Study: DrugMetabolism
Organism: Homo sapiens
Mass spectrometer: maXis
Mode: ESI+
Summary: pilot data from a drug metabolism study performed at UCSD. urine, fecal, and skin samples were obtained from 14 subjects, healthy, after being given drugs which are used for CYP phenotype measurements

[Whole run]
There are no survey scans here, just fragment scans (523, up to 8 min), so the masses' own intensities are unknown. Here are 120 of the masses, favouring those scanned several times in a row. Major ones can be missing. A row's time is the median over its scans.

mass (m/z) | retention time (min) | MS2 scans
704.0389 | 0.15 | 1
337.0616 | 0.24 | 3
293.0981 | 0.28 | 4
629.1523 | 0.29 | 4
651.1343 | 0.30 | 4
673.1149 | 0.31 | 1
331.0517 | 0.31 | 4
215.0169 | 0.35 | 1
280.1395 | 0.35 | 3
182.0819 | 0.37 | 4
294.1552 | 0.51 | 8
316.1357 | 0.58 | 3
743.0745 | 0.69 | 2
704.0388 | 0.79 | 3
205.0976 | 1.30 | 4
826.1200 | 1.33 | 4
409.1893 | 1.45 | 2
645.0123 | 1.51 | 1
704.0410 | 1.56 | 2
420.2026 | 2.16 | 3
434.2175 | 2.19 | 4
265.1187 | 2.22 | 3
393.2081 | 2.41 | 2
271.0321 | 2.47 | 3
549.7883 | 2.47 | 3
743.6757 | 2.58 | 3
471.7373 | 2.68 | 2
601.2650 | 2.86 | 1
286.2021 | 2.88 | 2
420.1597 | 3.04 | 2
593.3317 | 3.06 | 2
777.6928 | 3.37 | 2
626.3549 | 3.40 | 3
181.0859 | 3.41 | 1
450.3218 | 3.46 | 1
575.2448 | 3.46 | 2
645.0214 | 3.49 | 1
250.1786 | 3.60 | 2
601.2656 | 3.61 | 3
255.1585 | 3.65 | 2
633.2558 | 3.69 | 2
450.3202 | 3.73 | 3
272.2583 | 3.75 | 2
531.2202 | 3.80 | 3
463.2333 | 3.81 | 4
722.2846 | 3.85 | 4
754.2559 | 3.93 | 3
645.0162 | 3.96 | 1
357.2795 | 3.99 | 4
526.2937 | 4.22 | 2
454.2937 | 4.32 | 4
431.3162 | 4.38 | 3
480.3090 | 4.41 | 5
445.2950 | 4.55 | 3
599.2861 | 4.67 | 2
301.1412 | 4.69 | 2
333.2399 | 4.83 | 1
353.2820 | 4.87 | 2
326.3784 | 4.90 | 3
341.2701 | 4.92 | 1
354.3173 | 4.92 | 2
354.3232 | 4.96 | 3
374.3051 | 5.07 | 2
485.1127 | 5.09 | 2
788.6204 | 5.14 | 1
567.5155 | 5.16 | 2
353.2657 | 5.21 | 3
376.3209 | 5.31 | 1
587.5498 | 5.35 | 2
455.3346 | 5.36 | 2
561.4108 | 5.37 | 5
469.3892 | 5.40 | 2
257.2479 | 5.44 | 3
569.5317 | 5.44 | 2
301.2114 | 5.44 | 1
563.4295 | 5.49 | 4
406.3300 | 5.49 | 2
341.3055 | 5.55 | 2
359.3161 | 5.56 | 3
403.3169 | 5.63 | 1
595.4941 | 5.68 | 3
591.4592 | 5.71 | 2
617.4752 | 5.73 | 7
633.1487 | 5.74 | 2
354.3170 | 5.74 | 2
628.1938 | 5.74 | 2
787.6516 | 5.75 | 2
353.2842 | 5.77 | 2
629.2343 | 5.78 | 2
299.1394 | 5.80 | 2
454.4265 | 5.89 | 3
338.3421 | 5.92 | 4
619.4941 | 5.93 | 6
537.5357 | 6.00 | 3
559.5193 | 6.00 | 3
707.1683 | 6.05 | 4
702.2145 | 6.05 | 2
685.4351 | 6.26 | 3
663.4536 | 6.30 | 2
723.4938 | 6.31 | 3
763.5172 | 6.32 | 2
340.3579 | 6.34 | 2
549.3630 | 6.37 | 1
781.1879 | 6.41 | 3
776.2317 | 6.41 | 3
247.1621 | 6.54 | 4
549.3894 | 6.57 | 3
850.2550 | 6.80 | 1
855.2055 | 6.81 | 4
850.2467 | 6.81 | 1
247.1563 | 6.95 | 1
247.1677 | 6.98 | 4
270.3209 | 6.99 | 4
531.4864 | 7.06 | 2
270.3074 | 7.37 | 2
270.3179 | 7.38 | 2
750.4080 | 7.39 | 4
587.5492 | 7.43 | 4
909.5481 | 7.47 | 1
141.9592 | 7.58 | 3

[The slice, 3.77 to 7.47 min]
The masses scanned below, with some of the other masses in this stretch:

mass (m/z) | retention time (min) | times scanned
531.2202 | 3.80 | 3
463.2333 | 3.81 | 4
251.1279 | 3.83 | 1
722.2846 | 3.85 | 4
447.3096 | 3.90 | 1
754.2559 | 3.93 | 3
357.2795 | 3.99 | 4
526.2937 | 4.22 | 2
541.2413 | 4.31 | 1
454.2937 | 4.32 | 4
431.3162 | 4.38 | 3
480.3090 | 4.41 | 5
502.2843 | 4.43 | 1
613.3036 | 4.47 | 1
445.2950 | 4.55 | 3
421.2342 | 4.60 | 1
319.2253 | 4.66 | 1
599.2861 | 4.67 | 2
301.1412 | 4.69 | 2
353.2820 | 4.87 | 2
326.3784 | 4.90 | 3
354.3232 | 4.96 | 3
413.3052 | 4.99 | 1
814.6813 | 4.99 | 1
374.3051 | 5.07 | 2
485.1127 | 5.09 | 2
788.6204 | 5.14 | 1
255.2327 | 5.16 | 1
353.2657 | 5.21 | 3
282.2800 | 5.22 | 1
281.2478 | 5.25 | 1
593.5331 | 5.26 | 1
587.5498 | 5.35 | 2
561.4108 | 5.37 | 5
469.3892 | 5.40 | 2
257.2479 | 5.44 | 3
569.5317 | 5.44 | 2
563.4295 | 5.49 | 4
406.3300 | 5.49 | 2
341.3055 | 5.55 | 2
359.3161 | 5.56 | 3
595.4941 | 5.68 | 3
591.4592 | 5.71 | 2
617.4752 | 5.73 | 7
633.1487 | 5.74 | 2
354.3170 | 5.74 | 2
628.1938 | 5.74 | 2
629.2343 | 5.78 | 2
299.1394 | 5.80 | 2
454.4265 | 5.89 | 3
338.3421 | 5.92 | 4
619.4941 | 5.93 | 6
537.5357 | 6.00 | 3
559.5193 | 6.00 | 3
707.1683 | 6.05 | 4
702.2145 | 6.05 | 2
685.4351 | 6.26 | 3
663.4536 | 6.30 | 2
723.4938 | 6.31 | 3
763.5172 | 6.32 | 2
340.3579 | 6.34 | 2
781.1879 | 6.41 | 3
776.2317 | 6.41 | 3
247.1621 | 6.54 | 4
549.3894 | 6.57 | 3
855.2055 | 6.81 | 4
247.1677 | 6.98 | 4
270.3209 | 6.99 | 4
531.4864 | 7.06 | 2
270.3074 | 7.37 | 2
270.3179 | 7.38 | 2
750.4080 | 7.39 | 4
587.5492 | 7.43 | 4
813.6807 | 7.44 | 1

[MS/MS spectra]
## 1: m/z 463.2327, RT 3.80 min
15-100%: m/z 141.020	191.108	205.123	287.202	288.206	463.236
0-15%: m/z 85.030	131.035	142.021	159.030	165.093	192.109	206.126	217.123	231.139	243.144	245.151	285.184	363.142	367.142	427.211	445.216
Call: The ion is C25H35O8+.
Peak formulas, by exact mass: m/z 191.108 C12H15O2+; m/z 205.123 C13H17O2+; m/z 217.123 C14H17O2+; m/z 245.151 C16H21O2+; m/z 285.184 C19H25O2+; m/z 287.202 C19H27O2+; m/z 427.211 C25H31O6+; m/z 463.236 C25H35O8+ (precursor)

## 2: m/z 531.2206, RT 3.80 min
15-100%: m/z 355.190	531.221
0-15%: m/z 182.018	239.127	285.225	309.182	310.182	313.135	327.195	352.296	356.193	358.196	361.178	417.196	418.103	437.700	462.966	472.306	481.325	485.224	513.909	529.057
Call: Tentative composition C26H36NaO10+. A better scan would help confirm this.

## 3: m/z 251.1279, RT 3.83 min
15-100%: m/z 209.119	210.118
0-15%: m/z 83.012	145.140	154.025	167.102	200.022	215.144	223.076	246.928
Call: The ion is C14H19O4+. A better scan would help confirm this.

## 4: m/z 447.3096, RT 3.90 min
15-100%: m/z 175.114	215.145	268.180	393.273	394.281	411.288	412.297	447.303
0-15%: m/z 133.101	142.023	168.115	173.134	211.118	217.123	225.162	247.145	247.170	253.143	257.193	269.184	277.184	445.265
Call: Tentative composition C27H43O5+.
Peak formulas, by exact mass: m/z 133.101 C10H13+; m/z 217.123 C14H17O2+; m/z 225.162 C17H21+; m/z 247.170 C16H23O2+; m/z 253.143 C14H21O4+; m/z 393.273 C27H37O2+; m/z 411.288 C27H39O3+; m/z 447.303 C27H43O5+ (precursor)

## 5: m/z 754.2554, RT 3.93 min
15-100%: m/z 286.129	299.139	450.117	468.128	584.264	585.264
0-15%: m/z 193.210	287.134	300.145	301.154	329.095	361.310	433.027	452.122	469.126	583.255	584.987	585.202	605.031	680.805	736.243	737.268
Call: Precursor loses H2O to 736.243. Formula candidates: C34H44NO18+, score 0.60; C27H48NO23+, score 0.33. Top candidate: [M+H]+ of C34H43NO18. If C34H44NO18+: fragments: 736.243 C34H42NO17+, 585.264 C32H41O10+, 585.202 C23H37O17+, 583.255 C32H39O10+, 452.122 C13H26NO16+, 329.095 C25H13O+, 301.154 C22H21O+, 299.139 C22H19O+, 286.129 C13H20NO6+. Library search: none.

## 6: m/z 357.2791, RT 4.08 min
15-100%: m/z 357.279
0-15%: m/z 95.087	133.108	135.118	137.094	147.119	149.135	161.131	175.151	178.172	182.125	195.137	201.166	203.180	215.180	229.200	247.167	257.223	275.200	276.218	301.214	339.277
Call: Tentative composition C24H37O2+.

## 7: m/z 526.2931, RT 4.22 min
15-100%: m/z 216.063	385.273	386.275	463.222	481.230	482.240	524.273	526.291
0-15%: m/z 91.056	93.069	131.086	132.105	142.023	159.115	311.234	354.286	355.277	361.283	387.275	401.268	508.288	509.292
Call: Fragments are those of a lysophosphatidylethanolamine. Mass fits LPE 22:6, C27H44NO7P, as [M+H]+.
Peak formulas, by exact mass: m/z 93.069 C7H9+; m/z 131.086 C10H11+; m/z 159.115 C12H15+; m/z 385.273 C25H37O3+; m/z 463.222 C25H36O6P+; m/z 481.230 C25H38O7P+; m/z 526.291 C27H45NO7P+ (precursor)

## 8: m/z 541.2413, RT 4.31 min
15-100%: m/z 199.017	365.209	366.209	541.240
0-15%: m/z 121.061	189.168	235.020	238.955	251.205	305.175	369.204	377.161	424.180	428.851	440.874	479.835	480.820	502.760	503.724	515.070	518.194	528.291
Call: Tentative composition C28H38NaO9+.
Peak formulas, by exact mass: m/z 121.061 C6H10NaO+; m/z 235.020 C9H8NaO6+; m/z 305.175 C18H25O4+; m/z 377.161 C20H25O7+; m/z 541.240 C28H38NaO9+ (precursor)

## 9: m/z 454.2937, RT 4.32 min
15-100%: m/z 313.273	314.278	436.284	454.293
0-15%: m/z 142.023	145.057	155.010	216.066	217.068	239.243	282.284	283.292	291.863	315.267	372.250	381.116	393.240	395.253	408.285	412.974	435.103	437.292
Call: lysophosphatidylethanolamine; LPE 16:0; C21H44NO7P; [M+H]+.
Peak formulas, by exact mass: m/z 313.273 C19H37O3+; m/z 393.240 C19H38O6P+; m/z 436.284 C21H43NO6P+; m/z 454.293 C21H45NO7P+ (precursor)

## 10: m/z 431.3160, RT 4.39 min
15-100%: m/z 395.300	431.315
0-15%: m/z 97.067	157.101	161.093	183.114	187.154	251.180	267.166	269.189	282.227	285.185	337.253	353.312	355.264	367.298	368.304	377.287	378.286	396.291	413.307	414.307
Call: The ion is C27H43O4+.

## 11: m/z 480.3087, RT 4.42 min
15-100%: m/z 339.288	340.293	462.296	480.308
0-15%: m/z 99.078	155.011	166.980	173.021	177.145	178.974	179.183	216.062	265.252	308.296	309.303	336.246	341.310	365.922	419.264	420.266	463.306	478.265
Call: Level 3: LPE 18:1 | C23H46NO7P | [M+H]+. The chain is known only by its carbons and double bonds.
Peak formulas, by exact mass: m/z 308.296 C20H38NO+; m/z 339.288 C21H39O3+; m/z 462.296 C23H45NO6P+; m/z 480.308 C23H47NO7P+ (precursor)

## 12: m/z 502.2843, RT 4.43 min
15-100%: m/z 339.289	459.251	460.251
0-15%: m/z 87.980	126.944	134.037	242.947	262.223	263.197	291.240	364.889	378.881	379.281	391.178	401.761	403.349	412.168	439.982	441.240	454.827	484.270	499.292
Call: Likely formula C23H46NO7P ([M+Na]+, ion C23H46NNaO7P+). Likely class: Glycerophospholipids. A better scan would help confirm this.
Peak formulas, by exact mass: m/z 379.281 C21H40NaO4+; m/z 441.240 C21H39NaO6P+; m/z 459.251 C21H41NaO7P+

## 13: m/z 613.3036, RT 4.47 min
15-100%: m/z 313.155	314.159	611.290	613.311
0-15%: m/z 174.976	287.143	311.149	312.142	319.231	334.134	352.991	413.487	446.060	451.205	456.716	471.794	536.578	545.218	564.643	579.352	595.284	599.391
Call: Likely formula C35H40N4O6 ([M+H]+, ion C35H41N4O6+). A better scan would help confirm this.
Peak formulas, by exact mass: m/z 287.143 C21H19O+; m/z 312.142 C15H22NO6+; m/z 334.134 C23H16N3+; m/z 595.284 C35H39N4O5+
Candidates for C35H40N4O6 [M+H]+, with the chance of each: C=CC1=C(C)C(=Cc2[nH]c(Cc3[nH]c(C=C4NC(=O)C(C)=C4C=C)c(C)c3CCC(=O)OC)c(CCC(=O)OC)c2C)NC1=O: 32%; C=CC1=C(C)C(=O)NC1=Cc1[nH]c(Cc2[nH]c(C=C3NC(=O)C(C)=C3C=C)c(C)c2CC(C)C(=O)O)c(CC(C)C(=O)O)c1C: 3%; not listed: 65%

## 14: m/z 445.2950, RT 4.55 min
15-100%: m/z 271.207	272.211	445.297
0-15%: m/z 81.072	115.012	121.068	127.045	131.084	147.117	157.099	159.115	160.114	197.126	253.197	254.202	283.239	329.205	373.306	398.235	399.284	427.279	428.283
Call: Tentative composition C27H41O5+. Likely class: Steroids and steroid derivatives.
Peak formulas, by exact mass: m/z 131.084 C10H11+; m/z 147.117 C11H15+; m/z 159.115 C12H15+; m/z 271.207 C19H27O+; m/z 283.239 C21H31+; m/z 373.306 C25H41O2+; m/z 399.284 C26H39O3+; m/z 427.279 C27H39O4+; m/z 445.297 C27H41O5+ (precursor)
Candidates for C27H40O5 [M+H]+, with the chance of each: CC12CCC3C(CC=C4CC(OC(=O)CCCCCCC(=O)O)CCC43C)C1CCC2=O: 39%; not listed: 61%

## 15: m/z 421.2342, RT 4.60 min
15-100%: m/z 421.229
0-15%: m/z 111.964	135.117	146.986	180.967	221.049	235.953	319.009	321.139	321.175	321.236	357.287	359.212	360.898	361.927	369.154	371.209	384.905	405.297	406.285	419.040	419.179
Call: Tentative composition C18H39NaO7P+.

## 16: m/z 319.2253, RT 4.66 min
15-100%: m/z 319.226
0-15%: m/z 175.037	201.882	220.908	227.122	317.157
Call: Tentative composition C20H31O3+. A better scan would help confirm this.

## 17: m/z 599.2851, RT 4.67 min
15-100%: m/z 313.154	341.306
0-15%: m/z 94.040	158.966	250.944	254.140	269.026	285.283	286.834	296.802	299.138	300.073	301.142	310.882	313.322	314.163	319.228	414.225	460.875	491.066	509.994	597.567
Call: Likely formula C34H38N4O6 ([M+H]+, ion C34H39N4O6+). Likely class: Tetrapyrroles and derivatives. A better scan would help confirm this.
Peak formulas, by exact mass: m/z 94.040 C4H4N3+; m/z 299.138 C17H19N2O3+; m/z 300.073 C18H10N3O2+; m/z 314.163 C21H20N3+; m/z 414.225 C24H32NO5+
Candidates for C34H38N4O6 [M+H]+, with the chance of each: C=CC1=C(C)C(=O)NC1=Cc1[nH]c(C(C)c2[nH]c(C=C3NC(=O)C(C)=C3C=C)c(C)c2CCC(=O)O)c(CCC(=O)O)c1C: 6%; C=CC1=C(C)C(=Cc2[nH]c(Cc3[nH]c(C=C4NC(=O)C(C)=C4C=C)c(C)c3CCC(=O)O)c(CCC(=O)OC)c2C)NC1=O: 4%; C=CC1=C(C)C(=Cc2[nH]c(Cc3[nH]c(C=C4NC(=O)C(C)=C4C=C)c(C)c3CCC(=O)OC)c(CCC(=O)O)c2C)NC1=O: 4%; C=CC1=C(C)C(=O)NC1=Cc1[nH]c(Cc2[nH]c(C=C3NC(=O)C(C)=C3C=C)c(C)c2CCC(=O)OC)c(CCC(=O)O)c1C: 3%; not listed: 83%

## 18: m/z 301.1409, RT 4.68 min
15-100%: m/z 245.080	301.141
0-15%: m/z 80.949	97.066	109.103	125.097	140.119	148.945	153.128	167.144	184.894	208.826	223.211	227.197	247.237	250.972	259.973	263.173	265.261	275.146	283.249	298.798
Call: Tentative composition C16H22NaO4+. A better scan would help confirm this.

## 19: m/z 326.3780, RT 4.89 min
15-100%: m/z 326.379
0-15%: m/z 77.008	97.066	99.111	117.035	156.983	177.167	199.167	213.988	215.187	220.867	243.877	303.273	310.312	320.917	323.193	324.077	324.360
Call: Tentative composition C22H48N+. A better scan would help confirm this.

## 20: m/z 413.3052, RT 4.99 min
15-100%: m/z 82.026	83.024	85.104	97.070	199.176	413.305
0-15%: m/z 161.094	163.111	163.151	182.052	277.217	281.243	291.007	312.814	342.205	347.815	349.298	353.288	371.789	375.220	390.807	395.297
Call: Tentative composition C27H41O3+.

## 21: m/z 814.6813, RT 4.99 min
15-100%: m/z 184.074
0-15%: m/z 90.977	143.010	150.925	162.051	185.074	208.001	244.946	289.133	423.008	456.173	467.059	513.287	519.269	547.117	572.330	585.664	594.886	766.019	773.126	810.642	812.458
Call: Likely the lipid SM 42:2;O2 (C47H93N2O6P, [M+H]+). The selected precursor is its M+1 isotope peak.

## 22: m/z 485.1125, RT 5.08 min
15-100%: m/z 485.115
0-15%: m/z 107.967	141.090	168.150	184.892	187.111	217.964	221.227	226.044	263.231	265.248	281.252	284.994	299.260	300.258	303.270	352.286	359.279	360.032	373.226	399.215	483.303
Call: Tentative composition C23H21F3N2NaO3S+. This ion alone may not settle the call.

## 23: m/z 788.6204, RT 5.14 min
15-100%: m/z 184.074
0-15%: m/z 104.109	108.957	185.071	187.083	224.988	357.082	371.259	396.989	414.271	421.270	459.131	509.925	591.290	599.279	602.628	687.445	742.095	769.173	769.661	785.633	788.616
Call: Fragments are those of a phosphatidylcholine. Mass fits PC 36:1, C44H86NO8P, as [M+H]+.

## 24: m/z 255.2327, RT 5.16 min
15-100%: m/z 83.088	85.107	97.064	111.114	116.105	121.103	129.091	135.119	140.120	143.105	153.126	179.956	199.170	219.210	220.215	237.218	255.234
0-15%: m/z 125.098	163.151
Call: Likely formula C16H30O2 ([M+H]+, ion C16H31O2+).

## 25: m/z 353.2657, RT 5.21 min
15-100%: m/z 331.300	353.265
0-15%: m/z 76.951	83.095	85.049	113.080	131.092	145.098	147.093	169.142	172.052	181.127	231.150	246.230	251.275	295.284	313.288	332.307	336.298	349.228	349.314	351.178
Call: The ion is C19H38NaO4+. This ion alone may not settle the call.

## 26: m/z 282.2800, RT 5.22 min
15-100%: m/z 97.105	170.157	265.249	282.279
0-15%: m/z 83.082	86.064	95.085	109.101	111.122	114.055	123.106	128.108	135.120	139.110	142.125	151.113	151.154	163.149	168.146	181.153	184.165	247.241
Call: Likely formula C18H35NO ([M+H]+, ion C18H36NO+).

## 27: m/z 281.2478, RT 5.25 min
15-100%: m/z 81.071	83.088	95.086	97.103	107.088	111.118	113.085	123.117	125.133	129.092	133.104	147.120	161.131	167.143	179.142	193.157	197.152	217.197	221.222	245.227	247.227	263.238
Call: The ion is C18H33O2+.
Peak formulas, by exact mass: m/z 81.071 C6H9+; m/z 95.086 C7H11+; m/z 111.118 C8H15+; m/z 123.117 C9H15+; m/z 125.133 C9H17+; m/z 129.092 C7H13O2+; m/z 167.143 C11H19O+; m/z 179.142 C12H19O+; m/z 193.157 C13H21O+; m/z 197.152 C12H21O2+; m/z 245.227 C18H29+; m/z 263.238 C18H31O+

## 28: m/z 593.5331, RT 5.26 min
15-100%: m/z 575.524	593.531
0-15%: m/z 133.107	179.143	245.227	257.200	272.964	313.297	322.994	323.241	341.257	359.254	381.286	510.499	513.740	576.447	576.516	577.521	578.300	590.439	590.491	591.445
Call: Precursor loses H2O to 575.524. Formula: undetermined. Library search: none.

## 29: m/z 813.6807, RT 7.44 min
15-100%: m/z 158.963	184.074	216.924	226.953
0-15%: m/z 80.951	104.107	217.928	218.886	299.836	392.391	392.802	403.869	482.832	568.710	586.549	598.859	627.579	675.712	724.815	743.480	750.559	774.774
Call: Lipid: SM 42:2;O2 (C47H93N2O6P, [M+H]+).
Peak formulas, by exact mass: m/z 104.107 C5H14NO+; m/z 586.549 C39H72NO2+; m/z 627.579 C39H80O3P+; m/z 675.712 C45H91N2O+

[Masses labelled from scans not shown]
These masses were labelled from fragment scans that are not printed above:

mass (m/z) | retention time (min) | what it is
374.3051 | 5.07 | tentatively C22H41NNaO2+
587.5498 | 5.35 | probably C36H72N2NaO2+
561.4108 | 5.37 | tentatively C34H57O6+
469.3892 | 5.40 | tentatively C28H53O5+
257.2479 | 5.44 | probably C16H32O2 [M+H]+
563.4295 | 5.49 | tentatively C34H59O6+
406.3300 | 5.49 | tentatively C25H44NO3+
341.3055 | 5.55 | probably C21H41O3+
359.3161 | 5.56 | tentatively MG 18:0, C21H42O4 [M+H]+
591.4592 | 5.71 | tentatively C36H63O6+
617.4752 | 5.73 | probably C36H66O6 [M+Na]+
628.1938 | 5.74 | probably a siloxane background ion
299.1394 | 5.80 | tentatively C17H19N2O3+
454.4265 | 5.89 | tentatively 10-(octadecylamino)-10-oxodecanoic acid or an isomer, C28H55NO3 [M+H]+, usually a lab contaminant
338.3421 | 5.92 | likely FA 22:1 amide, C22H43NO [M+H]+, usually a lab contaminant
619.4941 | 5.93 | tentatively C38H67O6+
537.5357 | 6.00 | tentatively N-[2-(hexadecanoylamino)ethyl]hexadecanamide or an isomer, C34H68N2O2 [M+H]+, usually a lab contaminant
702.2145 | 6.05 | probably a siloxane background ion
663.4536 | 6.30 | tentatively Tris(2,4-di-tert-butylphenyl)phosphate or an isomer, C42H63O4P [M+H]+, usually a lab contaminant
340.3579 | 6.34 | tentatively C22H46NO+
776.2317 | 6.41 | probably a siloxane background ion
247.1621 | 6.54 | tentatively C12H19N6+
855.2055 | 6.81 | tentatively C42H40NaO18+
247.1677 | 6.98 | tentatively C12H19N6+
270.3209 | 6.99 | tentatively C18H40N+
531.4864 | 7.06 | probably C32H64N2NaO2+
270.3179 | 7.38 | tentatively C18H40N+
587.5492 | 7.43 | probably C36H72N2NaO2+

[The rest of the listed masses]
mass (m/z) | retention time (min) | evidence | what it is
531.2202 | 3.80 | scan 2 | tentatively C26H36NaO10+
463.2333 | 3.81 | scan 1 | C25H35O8+
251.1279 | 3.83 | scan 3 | probably C14H19O4+
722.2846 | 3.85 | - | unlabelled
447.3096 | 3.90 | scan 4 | tentatively C27H43O5+
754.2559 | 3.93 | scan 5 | unlabelled
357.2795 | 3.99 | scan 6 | tentatively C24H37O2+
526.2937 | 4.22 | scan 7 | LPE 22:6, C27H44NO7P [M+H]+
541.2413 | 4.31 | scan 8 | tentatively C28H38NaO9+
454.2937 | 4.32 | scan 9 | LPE 16:0, C21H44NO7P [M+H]+
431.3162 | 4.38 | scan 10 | probably C27H43O4+
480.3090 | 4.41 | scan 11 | LPE 18:1, C23H46NO7P [M+H]+
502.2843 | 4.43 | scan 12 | probably C23H46NO7P [M+Na]+
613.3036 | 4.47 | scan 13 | probably C35H40N4O6 [M+H]+
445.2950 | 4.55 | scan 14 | tentatively C27H41O5+
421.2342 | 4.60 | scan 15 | tentatively C18H39NaO7P+
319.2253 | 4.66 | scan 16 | tentatively C20H31O3+
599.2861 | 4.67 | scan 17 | probably C34H38N4O6 [M+H]+
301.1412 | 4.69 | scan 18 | tentatively C16H22NaO4+
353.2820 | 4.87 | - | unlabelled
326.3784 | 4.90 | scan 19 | tentatively C22H48N+
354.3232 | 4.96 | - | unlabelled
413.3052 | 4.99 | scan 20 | tentatively C27H41O3+
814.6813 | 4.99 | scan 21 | perhaps an isotope peak of C47H94N2O6P+
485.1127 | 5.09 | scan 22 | tentatively C23H21F3N2NaO3S+
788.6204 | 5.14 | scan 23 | PC 36:1, C44H86NO8P [M+H]+
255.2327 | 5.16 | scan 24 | probably C16H30O2 [M+H]+
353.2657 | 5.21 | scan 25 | probably C19H38NaO4+
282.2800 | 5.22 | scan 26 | probably C18H35NO [M+H]+
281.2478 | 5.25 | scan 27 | C18H33O2+
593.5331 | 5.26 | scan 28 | unlabelled
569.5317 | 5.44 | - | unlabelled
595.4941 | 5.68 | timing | probably [M+H]+ of the molecule that gives 617.4752 (C36H66O6)
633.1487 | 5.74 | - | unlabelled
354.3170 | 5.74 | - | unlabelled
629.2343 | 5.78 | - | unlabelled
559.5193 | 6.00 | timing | probably [M+Na]+ of the molecule that gives 537.5357 (tentatively N-[2-(hexadecanoylamino)ethyl]hexadecanamide or an isomer), usually a lab contaminant
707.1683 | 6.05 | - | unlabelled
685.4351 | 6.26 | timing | probably [M+Na]+ of the molecule that gives 663.4536 (tentatively Tris(2,4-di-tert-butylphenyl)phosphate or an isomer), usually a lab contaminant
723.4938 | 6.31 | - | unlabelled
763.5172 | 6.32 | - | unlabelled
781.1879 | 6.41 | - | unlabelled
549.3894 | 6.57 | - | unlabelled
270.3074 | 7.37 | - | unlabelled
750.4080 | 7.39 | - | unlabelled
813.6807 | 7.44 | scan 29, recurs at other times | SM 42:2;O2, C47H93N2O6P [M+H]+ (perhaps background, or a peak's tail)

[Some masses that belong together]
- At 5.73 min, 2 masses probably come from one molecule, C36H66O6: 617.4752 [M+Na]+ and 595.4941 [M+H]+.
- At 6.00 min, 2 masses probably come from one molecule, tentatively N-[2-(hexadecanoylamino)ethyl]hexadecanamide or an isomer (C34H68N2O2), usually a lab contaminant: 537.5357 [M+H]+ and 559.5193 [M+Na]+.
- At 6.30 min, 2 masses probably come from one molecule, tentatively Tris(2,4-di-tert-butylphenyl)phosphate or an isomer (C42H63O4P), usually a lab contaminant: 663.4536 [M+H]+ and 685.4351 [M+Na]+.